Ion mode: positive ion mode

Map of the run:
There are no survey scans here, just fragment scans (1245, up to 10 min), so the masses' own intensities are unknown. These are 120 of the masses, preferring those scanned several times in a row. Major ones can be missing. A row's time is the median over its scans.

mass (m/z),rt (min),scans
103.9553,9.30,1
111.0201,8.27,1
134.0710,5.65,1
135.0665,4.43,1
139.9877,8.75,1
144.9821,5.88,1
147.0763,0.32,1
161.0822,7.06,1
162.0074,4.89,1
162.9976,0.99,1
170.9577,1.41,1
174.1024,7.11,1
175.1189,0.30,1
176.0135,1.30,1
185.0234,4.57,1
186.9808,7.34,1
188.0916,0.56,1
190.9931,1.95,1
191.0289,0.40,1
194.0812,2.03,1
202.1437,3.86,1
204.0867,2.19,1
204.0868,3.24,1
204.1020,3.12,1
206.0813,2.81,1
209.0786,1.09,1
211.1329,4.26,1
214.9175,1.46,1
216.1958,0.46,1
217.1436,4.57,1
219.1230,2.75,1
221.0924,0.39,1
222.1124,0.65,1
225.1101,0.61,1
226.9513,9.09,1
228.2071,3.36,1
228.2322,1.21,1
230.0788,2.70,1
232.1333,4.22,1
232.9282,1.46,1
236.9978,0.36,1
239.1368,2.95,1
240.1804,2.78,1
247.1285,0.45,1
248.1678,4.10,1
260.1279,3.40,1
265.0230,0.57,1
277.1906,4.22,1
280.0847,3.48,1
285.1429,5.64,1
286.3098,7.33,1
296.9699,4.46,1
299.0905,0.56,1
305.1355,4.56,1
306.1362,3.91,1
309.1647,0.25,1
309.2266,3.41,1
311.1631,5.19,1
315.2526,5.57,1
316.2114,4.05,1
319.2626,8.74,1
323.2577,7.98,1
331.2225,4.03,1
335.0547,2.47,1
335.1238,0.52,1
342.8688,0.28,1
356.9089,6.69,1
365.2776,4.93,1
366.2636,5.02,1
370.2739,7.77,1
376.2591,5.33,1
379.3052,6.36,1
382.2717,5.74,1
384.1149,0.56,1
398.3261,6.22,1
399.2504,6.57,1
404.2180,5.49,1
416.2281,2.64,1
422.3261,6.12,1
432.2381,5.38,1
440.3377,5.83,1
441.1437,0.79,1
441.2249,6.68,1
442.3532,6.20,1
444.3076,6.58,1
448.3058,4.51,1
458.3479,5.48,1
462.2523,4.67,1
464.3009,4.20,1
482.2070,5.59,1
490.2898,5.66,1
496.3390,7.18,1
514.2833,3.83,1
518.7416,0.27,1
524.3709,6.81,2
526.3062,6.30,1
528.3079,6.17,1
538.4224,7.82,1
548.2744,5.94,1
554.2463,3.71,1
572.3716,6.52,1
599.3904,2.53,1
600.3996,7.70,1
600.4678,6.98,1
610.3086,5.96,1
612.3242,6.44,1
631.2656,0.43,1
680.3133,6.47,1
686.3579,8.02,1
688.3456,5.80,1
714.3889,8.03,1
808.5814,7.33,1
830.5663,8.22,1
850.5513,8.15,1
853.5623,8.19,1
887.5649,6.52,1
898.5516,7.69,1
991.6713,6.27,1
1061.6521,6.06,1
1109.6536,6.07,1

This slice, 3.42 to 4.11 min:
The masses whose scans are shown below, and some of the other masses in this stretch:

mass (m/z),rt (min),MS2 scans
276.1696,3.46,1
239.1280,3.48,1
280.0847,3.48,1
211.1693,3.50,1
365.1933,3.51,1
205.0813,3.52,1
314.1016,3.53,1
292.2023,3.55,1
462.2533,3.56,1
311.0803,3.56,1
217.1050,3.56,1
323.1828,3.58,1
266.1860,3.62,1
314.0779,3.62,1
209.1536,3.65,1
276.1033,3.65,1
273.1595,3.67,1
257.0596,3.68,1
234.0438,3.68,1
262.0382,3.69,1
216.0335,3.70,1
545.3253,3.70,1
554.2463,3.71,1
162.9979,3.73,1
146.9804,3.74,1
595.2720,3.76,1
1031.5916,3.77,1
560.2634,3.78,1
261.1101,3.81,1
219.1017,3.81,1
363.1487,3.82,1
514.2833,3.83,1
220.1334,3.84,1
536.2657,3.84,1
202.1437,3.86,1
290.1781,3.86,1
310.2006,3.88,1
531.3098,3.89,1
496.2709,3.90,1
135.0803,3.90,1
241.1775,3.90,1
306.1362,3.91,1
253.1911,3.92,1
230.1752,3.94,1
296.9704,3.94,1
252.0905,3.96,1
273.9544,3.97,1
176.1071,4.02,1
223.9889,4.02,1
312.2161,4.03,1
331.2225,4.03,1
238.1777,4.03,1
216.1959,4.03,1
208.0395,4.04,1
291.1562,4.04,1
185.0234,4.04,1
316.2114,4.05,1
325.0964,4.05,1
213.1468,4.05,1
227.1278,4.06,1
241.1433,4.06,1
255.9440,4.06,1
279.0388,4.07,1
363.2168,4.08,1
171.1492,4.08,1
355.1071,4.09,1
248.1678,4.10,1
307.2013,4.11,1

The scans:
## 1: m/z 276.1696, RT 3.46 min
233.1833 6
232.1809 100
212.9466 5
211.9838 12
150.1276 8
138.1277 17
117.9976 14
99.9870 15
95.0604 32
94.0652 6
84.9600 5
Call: Ion formula C15H22N3O2+; adduct and structure open. A better scan would help confirm this. Confidence 0.91.
Peak formulas, by exact mass: 232.1809: C14H22N3+; 150.1276: C10H16N+; 138.1277: C9H16N+; 95.0604: C5H7N2+; 94.0652: C6H8N+
Candidates for C15H21N3O2 [M+H]+, with the chance of each: CCCCCc1cccn1C(Cc1cnc[nH]1)C(=O)O (in silico) 0.10; none of these 0.90

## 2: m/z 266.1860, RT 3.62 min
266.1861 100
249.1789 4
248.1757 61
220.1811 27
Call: Ion C14H24N3O2+, likely [M+H]+ of C14H23N3O2; structure open. Confidence 0.87.
Peak formulas, by exact mass: 266.1861: C14H24N3O2+ precursor; 248.1757: C14H22N3O+; 220.1811: C13H22N3+

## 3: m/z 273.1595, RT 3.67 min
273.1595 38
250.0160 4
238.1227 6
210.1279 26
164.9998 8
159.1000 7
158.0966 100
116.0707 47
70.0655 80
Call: Best ion formula, uncertain: C16H21N2O2+. Confidence 0.64.
Peak formulas, by exact mass: 273.1595: C16H21N2O2+ precursor; 238.1227: C16H16NO+; 210.1279: C15H16N+; 158.0966: C11H12N+; 116.0707: C5H10NO2+; 70.0655: C4H8N+

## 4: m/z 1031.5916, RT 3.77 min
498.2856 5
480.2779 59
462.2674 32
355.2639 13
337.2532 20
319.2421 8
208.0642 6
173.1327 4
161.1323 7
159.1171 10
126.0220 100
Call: Ion formula C52H91N2O14S2+; adduct and structure open. Confidence 1.00. Class: Steroids and steroid derivatives.
Peak formulas, by exact mass: 480.2779: C26H42NO5S+; 462.2674: C26H40NO4S+; 355.2639: C24H35O2+; 208.0642: C7H14NO4S+; 173.1327: C13H17+; 161.1323: C12H17+; 159.1171: C12H15+; 126.0220: C2H8NO3S+

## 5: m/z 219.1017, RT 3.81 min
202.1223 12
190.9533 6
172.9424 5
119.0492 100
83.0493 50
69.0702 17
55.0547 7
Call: Ion formula C13H15O3+; adduct and structure open. Confidence 0.99.
Peak formulas, by exact mass: 119.0492: C8H7O+; 83.0493: C5H7O+; 69.0702: C5H9+; 55.0547: C4H7+

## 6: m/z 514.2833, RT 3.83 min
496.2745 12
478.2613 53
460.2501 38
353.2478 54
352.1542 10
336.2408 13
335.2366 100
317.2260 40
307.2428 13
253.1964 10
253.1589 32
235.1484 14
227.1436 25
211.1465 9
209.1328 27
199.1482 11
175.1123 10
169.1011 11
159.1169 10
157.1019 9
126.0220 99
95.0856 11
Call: Tentatively 7-oxo-taurodeoxycholate, CC(CCC(=O)NCCS(=O)(=O)O)C1CCC2C3C(=O)CC4CC(O)CCC4(C)C3CC(O)C12C (C26H43NO7S, [M+H]+). Confidence 0.53.
Peak formulas, by exact mass: 496.2745: C26H42NO6S+; 478.2613: C26H40NO5S+; 460.2501: C26H38NO4S+; 353.2478: C24H33O2+; 335.2366: C24H31O+; 317.2260: C24H29+; 307.2428: C23H31+; 253.1589: C18H21O+; 235.1484: C18H19+; 227.1436: C16H19O+; 209.1328: C16H17+; 199.1482: C15H19+; 175.1123: C12H15O+; 169.1011: C13H13+; 159.1169: C12H15+; 157.1019: C12H13+; 126.0220: C2H8NO3S+; 95.0856: C7H11+
Candidates for C26H43NO7S [M+H]+, with the chance of each: 7-oxo-taurodeoxycholate, CC(CCC(=O)NCCS(=O)(=O)O)C1CCC2C3C(=O)CC4CC(O)CCC4(C)C3CC(O)C12C 0.53; none of these 0.47

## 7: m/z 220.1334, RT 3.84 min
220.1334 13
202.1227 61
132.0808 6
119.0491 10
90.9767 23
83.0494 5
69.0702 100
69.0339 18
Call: Ion C13H18NO2+, likely [M+H]+ of C13H17NO2; structure open. Confidence 0.73.
Peak formulas, by exact mass: 220.1334: C13H18NO2+ precursor; 202.1227: C13H16NO+; 132.0808: C9H10N+; 119.0491: C8H7O+; 83.0494: C5H7O+; 69.0702: C5H9+; 69.0339: C4H5O+

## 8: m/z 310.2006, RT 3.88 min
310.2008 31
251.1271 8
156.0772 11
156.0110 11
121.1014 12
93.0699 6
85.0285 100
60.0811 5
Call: CAR 10:3, C17H27NO4, [M+H]+; acylcarnitine by its class-specific fragments.
Peak formulas, by exact mass: 310.2008: C17H28NO4+ precursor; 251.1271: C14H19O4+; 121.1014: C9H13+; 93.0699: C7H9+; 85.0285: C4H5O2+; 60.0811: C3H10N+

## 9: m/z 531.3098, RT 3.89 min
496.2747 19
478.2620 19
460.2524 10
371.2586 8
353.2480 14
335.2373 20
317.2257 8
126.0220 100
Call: Appears at about the same time as scan 6, and the two masses fit one molecule, C26H43NO7S, as [M+H]+ there and [M+NH4]+ here. That would make the ion C26H47N2O7S+.
Peak formulas, by exact mass: 496.2747: C26H42NO6S+; 478.2620: C26H40NO5S+; 460.2524: C26H38NO4S+; 371.2586: C24H35O3+; 126.0220: C2H8NO3S+
Candidates for C26H43NO7S [M+NH4]+, with the chance of each: CC(CCC(=O)NCCS(=O)(=O)O)C1CCC2C3C(=O)C(O)C4CC(O)CCC4(C)C3CCC12C (in silico) 0.14; 7-oxo-taurodeoxycholate, CC(CCC(=O)NCCS(=O)(=O)O)C1CCC2C3C(=O)CC4CC(O)CCC4(C)C3CC(O)C12C 0.14; none of these 0.72

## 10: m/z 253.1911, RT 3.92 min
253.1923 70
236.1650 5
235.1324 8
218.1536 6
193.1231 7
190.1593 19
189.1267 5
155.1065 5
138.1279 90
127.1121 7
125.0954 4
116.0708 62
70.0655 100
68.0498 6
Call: Best ion formula, uncertain: C14H25N2O2+. Confidence 0.74. Class: Carboxylic acids and derivatives.
Peak formulas, by exact mass: 253.1923: C14H25N2O2+ precursor; 236.1650: C14H22NO2+; 218.1536: C14H20NO+; 193.1231: C12H17O2+; 190.1593: C13H20N+; 189.1267: C13H17O+; 155.1065: C9H15O2+; 138.1279: C9H16N+; 127.1121: C8H15O+; 125.0954: C8H13O+; 116.0708: C5H10NO2+; 70.0655: C4H8N+; 68.0498: C4H6N+

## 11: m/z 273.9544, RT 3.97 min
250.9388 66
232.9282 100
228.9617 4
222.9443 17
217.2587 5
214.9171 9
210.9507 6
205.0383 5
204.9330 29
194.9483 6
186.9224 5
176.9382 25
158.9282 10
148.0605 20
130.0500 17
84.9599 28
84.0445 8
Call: Likely inorganic or metal-containing ion. Confidence 0.80.

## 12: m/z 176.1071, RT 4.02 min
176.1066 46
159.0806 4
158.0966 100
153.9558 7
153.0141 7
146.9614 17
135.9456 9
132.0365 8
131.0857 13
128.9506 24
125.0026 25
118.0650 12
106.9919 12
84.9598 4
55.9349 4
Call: Ion formula C11H14NO+; adduct and structure open. Confidence 0.98.
Peak formulas, by exact mass: 176.1066: C11H14NO+ precursor; 159.0806: C11H11O+; 158.0966: C11H12N+; 131.0857: C10H11+; 118.0650: C8H8N+

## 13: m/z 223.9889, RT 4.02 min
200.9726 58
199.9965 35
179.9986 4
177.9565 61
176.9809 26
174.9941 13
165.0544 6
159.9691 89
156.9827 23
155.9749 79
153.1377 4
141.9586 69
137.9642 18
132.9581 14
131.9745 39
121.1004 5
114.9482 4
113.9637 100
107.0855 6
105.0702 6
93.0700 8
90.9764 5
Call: Likely inorganic or metal-containing ion. Confidence 0.80.

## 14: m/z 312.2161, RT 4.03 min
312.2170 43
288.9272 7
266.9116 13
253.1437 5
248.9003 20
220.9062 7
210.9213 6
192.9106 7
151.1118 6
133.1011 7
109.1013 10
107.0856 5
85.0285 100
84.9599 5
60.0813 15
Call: Lipid: CAR 10:2 (C17H29NO4, [M+H]+).
Peak formulas, by exact mass: 312.2170: C17H30NO4+ precursor; 253.1437: C14H21O4+; 151.1118: C10H15O+; 133.1011: C10H13+; 109.1013: C8H13+; 107.0856: C8H11+; 85.0285: C4H5O2+; 60.0813: C3H10N+

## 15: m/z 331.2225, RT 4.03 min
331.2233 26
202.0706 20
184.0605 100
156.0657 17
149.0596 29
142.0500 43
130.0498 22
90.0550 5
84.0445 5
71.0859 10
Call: Ion C16H31N2O5+, likely [M+H]+ of C16H30N2O5; structure open. Confidence 0.94. Class: Carboxylic acids and derivatives.
Peak formulas, by exact mass: 331.2233: C16H31N2O5+ precursor; 202.0706: C8H12NO5+; 156.0657: C7H10NO3+; 149.0596: C9H9O2+; 142.0500: C6H8NO3+; 130.0498: C5H8NO3+; 90.0550: C3H8NO2+; 84.0445: C4H6NO+; 71.0859: C5H11+
Candidates for C16H30N2O5 [M+H]+, with the chance of each: CCCCC(CC)COC(=O)CCNC(CCC(N)=O)C(=O)O (in silico) 0.10; CCCCCCCCOC(=O)CCNC(CCC(N)=O)C(=O)O (in silico) 0.03; none of these 0.87

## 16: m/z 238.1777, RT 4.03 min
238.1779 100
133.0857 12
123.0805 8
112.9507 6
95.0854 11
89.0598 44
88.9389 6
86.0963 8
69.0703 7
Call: Ion formula C12H25NNaO2+; adduct and structure open. This ion alone may not settle the call. Confidence 0.96.
Peak formulas, by exact mass: 238.1779: C12H25NNaO2+ precursor; 123.0805: C8H11O+; 95.0854: C7H11+; 86.0963: C5H12N+; 69.0703: C5H9+

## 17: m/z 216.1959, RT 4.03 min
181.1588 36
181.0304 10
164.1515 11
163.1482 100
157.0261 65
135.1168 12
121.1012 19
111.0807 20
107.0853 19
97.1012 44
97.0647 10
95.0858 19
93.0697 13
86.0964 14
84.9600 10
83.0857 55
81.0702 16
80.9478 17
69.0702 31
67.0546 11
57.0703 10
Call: Ion formula C12H26NO2+; adduct and structure open. Confidence 1.00.
Peak formulas, by exact mass: 181.1588: C12H21O+; 163.1482: C12H19+; 135.1168: C10H15+; 121.1012: C9H13+; 111.0807: C7H11O+; 107.0853: C8H11+; 97.1012: C7H13+; 97.0647: C6H9O+; 95.0858: C7H11+; 93.0697: C7H9+; 86.0964: C5H12N+; 83.0857: C6H11+; 81.0702: C6H9+; 69.0702: C5H9+; 67.0546: C5H7+; 57.0703: C4H9+
Candidates for C12H25NO2 [M+H]+, with the chance of each: 12-hydroxydodecanamide, NC(=O)CCCCCCCCCCCO 0.14; 3-hydroxydodecanamide, CCCCCCCCCC(O)CC(N)=O 0.07; none of these 0.79

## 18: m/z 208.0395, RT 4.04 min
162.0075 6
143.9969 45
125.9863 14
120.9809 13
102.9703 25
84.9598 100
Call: Probably not a sample metabolite as such: calcium adduct ion, CaC7H10N3O2+. Confidence 0.80.

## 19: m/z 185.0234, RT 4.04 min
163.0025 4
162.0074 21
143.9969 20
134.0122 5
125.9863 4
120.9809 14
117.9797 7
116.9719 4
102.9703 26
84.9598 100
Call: Probably not a sample metabolite as such: calcium adduct ion, CaC5H9N2O3+. Confidence 0.93.

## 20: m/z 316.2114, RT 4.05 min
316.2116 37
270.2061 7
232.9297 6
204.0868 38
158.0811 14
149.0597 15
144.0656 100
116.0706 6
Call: Ion C16H30NO5+, likely [M+H]+ of C16H29NO5; structure open. Confidence 0.97. Class: Carboxylic acids and derivatives.
Peak formulas, by exact mass: 316.2116: C16H30NO5+ precursor; 270.2061: C15H28NO3+; 204.0868: C8H14NO5+; 158.0811: C7H12NO3+; 149.0597: C9H9O2+; 144.0656: C6H10NO3+; 116.0706: C5H10NO2+

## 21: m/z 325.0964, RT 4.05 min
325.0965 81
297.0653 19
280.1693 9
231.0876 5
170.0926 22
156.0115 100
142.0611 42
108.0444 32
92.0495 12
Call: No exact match. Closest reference: sulfacytine, CCn1ccc(NS(=O)(=O)c2ccc(N)cc2)nc1=O ([M+H]+ 295.0859), shifted by +30.0106 (+CH2O). Ion C13H17N4O4S+, neutral C13H16N4O4S. The link is tentative.
Peak formulas, by exact mass: 325.0965: C13H17N4O4S+ precursor; 170.0926: C7H12N3O2+; 156.0115: C6H6NO2S+; 142.0611: C5H8N3O2+; 108.0444: C6H6NO+; 92.0495: C6H6N+

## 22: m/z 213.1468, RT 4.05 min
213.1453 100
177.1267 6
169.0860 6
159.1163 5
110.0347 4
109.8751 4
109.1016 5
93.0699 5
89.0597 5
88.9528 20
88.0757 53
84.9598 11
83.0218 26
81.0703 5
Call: Losses from the precursor: 2 H2O to 177.1267, 3 H2O to 159.1163. Low-mass fragments fit 110.0347 C4H4N3O+, 93.0699 C7H9+, 89.0597 C4H9O2+.

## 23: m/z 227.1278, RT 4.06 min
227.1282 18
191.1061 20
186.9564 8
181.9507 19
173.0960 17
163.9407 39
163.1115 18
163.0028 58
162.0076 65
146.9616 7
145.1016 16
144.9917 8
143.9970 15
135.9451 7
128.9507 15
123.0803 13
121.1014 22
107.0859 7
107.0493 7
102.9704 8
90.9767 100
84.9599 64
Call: Best ion formula, uncertain: C12H19O4+. A better scan would help confirm this. Much of the strong signal is not assigned to this ion.

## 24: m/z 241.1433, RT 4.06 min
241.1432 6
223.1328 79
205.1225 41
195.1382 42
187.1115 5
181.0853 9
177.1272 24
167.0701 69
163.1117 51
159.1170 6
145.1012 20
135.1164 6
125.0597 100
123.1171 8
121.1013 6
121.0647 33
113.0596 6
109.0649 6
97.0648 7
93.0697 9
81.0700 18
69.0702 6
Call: Ion C13H21O4+, likely [M+H]+ of C13H20O4; structure open. Confidence 0.94.
Peak formulas, by exact mass: 241.1432: C13H21O4+ precursor; 223.1328: C13H19O3+; 205.1225: C13H17O2+; 195.1382: C12H19O2+; 187.1115: C13H15O+; 181.0853: C10H13O3+; 177.1272: C12H17O+; 167.0701: C9H11O3+; 163.1117: C11H15O+; 159.1170: C12H15+; 145.1012: C11H13+; 135.1164: C10H15+; 125.0597: C7H9O2+; 123.1171: C9H15+; 121.1013: C9H13+; 121.0647: C8H9O+; 113.0596: C6H9O2+; 109.0649: C7H9O+; 97.0648: C6H9O+; 93.0697: C7H9+; 81.0700: C6H9+; 69.0702: C5H9+

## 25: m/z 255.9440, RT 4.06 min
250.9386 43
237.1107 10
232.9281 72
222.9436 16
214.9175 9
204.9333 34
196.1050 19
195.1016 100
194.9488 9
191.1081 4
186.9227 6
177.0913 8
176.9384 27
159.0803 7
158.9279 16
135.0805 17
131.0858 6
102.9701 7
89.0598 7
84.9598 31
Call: Likely inorganic or metal-containing ion. Confidence 0.80.

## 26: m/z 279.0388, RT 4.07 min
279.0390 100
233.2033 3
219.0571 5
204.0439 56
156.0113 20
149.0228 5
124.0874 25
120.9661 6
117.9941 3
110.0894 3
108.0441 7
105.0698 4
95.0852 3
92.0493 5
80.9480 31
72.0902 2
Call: Low-mass fragments fit 92.0493 C6H6N+.

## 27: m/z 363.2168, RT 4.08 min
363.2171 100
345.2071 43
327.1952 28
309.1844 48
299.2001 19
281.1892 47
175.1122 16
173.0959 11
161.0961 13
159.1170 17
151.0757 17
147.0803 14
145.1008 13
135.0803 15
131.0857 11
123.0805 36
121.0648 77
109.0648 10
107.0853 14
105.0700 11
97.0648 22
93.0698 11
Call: Ion C21H31O5+, likely [M+H]+ of C21H30O5; structure open. Confidence 0.99. Class: Steroids and steroid derivatives.
Peak formulas, by exact mass: 363.2171: C21H31O5+ precursor; 345.2071: C21H29O4+; 327.1952: C21H27O3+; 309.1844: C21H25O2+; 299.2001: C20H27O2+; 281.1892: C20H25O+; 175.1122: C12H15O+; 173.0959: C12H13O+; 161.0961: C11H13O+; 159.1170: C12H15+; 151.0757: C9H11O2+; 147.0803: C10H11O+; 145.1008: C11H13+; 135.0803: C9H11O+; 131.0857: C10H11+; 123.0805: C8H11O+; 121.0648: C8H9O+; 109.0648: C7H9O+; 107.0853: C8H11+; 105.0700: C8H9+; 97.0648: C6H9O+; 93.0698: C7H9+
Candidates for C21H30O5 [M+H]+, with the chance of each: Hydrocortisone, CC12CCC(=O)C=C1CCC1C2C(O)CC2(C)C1CCC2(O)C(=O)CO 0.13; 6-Hydroxycorticosterone, CC12CCC(=O)C=C1C(O)CC1C2C(O)CC2(C)C(C(=O)CO)CCC12 0.07; CC12CCC(=O)C=C1CCC1C2C(O)CC2(C=O)C(C(O)CO)CCC12 0.06; CC12CCC(=O)C=C1CCC1C2C(O)CC2(C)C(C(=O)C(O)O)CCC12 0.05; none of these 0.69

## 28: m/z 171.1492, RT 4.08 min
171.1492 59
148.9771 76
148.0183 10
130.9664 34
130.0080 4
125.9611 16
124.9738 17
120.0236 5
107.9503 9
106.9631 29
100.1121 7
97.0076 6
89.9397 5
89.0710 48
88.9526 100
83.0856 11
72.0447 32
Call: Ion C9H19N2O+, likely [M+H]+ of C9H18N2O; structure open. Much of the strong signal is not assigned to this ion.

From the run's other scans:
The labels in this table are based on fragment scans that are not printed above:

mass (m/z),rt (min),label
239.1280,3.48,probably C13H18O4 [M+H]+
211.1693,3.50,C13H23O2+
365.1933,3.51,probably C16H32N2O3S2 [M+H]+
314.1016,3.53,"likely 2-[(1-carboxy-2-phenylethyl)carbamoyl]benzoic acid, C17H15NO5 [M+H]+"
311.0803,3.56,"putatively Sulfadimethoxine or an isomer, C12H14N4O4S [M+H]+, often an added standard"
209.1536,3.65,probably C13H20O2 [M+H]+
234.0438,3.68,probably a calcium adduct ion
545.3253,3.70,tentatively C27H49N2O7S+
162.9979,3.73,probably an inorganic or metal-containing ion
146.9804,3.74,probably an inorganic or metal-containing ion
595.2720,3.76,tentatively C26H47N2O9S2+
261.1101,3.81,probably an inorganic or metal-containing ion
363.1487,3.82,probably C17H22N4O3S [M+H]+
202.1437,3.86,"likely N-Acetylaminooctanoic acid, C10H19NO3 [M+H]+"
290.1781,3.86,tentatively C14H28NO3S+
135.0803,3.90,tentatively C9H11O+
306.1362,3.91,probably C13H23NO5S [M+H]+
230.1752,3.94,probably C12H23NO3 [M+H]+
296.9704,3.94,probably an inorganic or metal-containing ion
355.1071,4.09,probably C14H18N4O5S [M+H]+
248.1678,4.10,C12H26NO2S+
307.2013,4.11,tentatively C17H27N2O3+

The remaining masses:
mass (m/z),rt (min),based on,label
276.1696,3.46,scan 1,probably C15H22N3O2+
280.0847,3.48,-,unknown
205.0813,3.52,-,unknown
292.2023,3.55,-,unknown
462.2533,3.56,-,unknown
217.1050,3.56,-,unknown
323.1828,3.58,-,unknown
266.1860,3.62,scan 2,probably C14H23N3O2 [M+H]+
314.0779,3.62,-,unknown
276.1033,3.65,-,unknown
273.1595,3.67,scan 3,tentatively C16H21N2O2+
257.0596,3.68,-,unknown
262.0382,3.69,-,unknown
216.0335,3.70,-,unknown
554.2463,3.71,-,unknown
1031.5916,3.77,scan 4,C52H91N2O14S2+
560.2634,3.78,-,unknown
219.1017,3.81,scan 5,C13H15O3+
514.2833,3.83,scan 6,"tentatively 7-oxo-taurodeoxycholate, C26H43NO7S [M+H]+"
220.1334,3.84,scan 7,probably C13H17NO2 [M+H]+
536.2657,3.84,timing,probably [M+Na]+ of the molecule that gives 514.2833 (tentatively 7-oxo-taurodeoxycholate)
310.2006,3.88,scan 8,"CAR 10:3, C17H27NO4 [M+H]+"
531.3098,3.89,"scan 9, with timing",probably [M+NH4]+ of the molecule that gives 514.2833 (tentatively 7-oxo-taurodeoxycholate)
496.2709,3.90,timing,probably [M+H-H2O]+ of the molecule that gives 514.2833 (tentatively 7-oxo-taurodeoxycholate)
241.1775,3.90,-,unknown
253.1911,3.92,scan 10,tentatively C14H25N2O2+
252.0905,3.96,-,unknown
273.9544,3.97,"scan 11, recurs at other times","probably an inorganic or metal-containing ion (perhaps background, or a peak's tail)"
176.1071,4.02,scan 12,C11H14NO+
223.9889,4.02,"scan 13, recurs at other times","probably an inorganic or metal-containing ion (perhaps background, or a peak's tail)"
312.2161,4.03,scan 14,"CAR 10:2, C17H29NO4 [M+H]+"
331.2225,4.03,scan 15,probably C16H30N2O5 [M+H]+
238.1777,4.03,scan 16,probably C12H25NNaO2+
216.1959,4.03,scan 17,C12H26NO2+
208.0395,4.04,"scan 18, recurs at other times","probably a calcium adduct ion (perhaps background, or a peak's tail)"
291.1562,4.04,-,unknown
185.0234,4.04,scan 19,probably a calcium adduct ion
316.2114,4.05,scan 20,probably C16H29NO5 [M+H]+
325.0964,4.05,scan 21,probably C13H16N4O4S [M+H]+
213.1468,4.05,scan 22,unknown
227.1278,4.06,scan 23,tentatively C12H19O4+ (the spectrum may be mixed)
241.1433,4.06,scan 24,probably C13H20O4 [M+H]+
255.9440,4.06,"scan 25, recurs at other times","probably an inorganic or metal-containing ion (perhaps background, or a peak's tail)"
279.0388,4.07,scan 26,unknown
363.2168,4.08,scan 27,probably C21H30O5 [M+H]+
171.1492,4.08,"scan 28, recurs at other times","probably C9H18N2O [M+H]+ (the spectrum may be mixed) (perhaps background, or a peak's tail)"

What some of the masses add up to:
- At 3.83 min, 4 masses probably come from one molecule, tentatively 7-oxo-taurodeoxycholate (C26H43NO7S): 514.2833 [M+H]+, 536.2657 [M+Na]+, 531.3098 [M+NH4]+ and 496.2709 [M+H-H2O]+.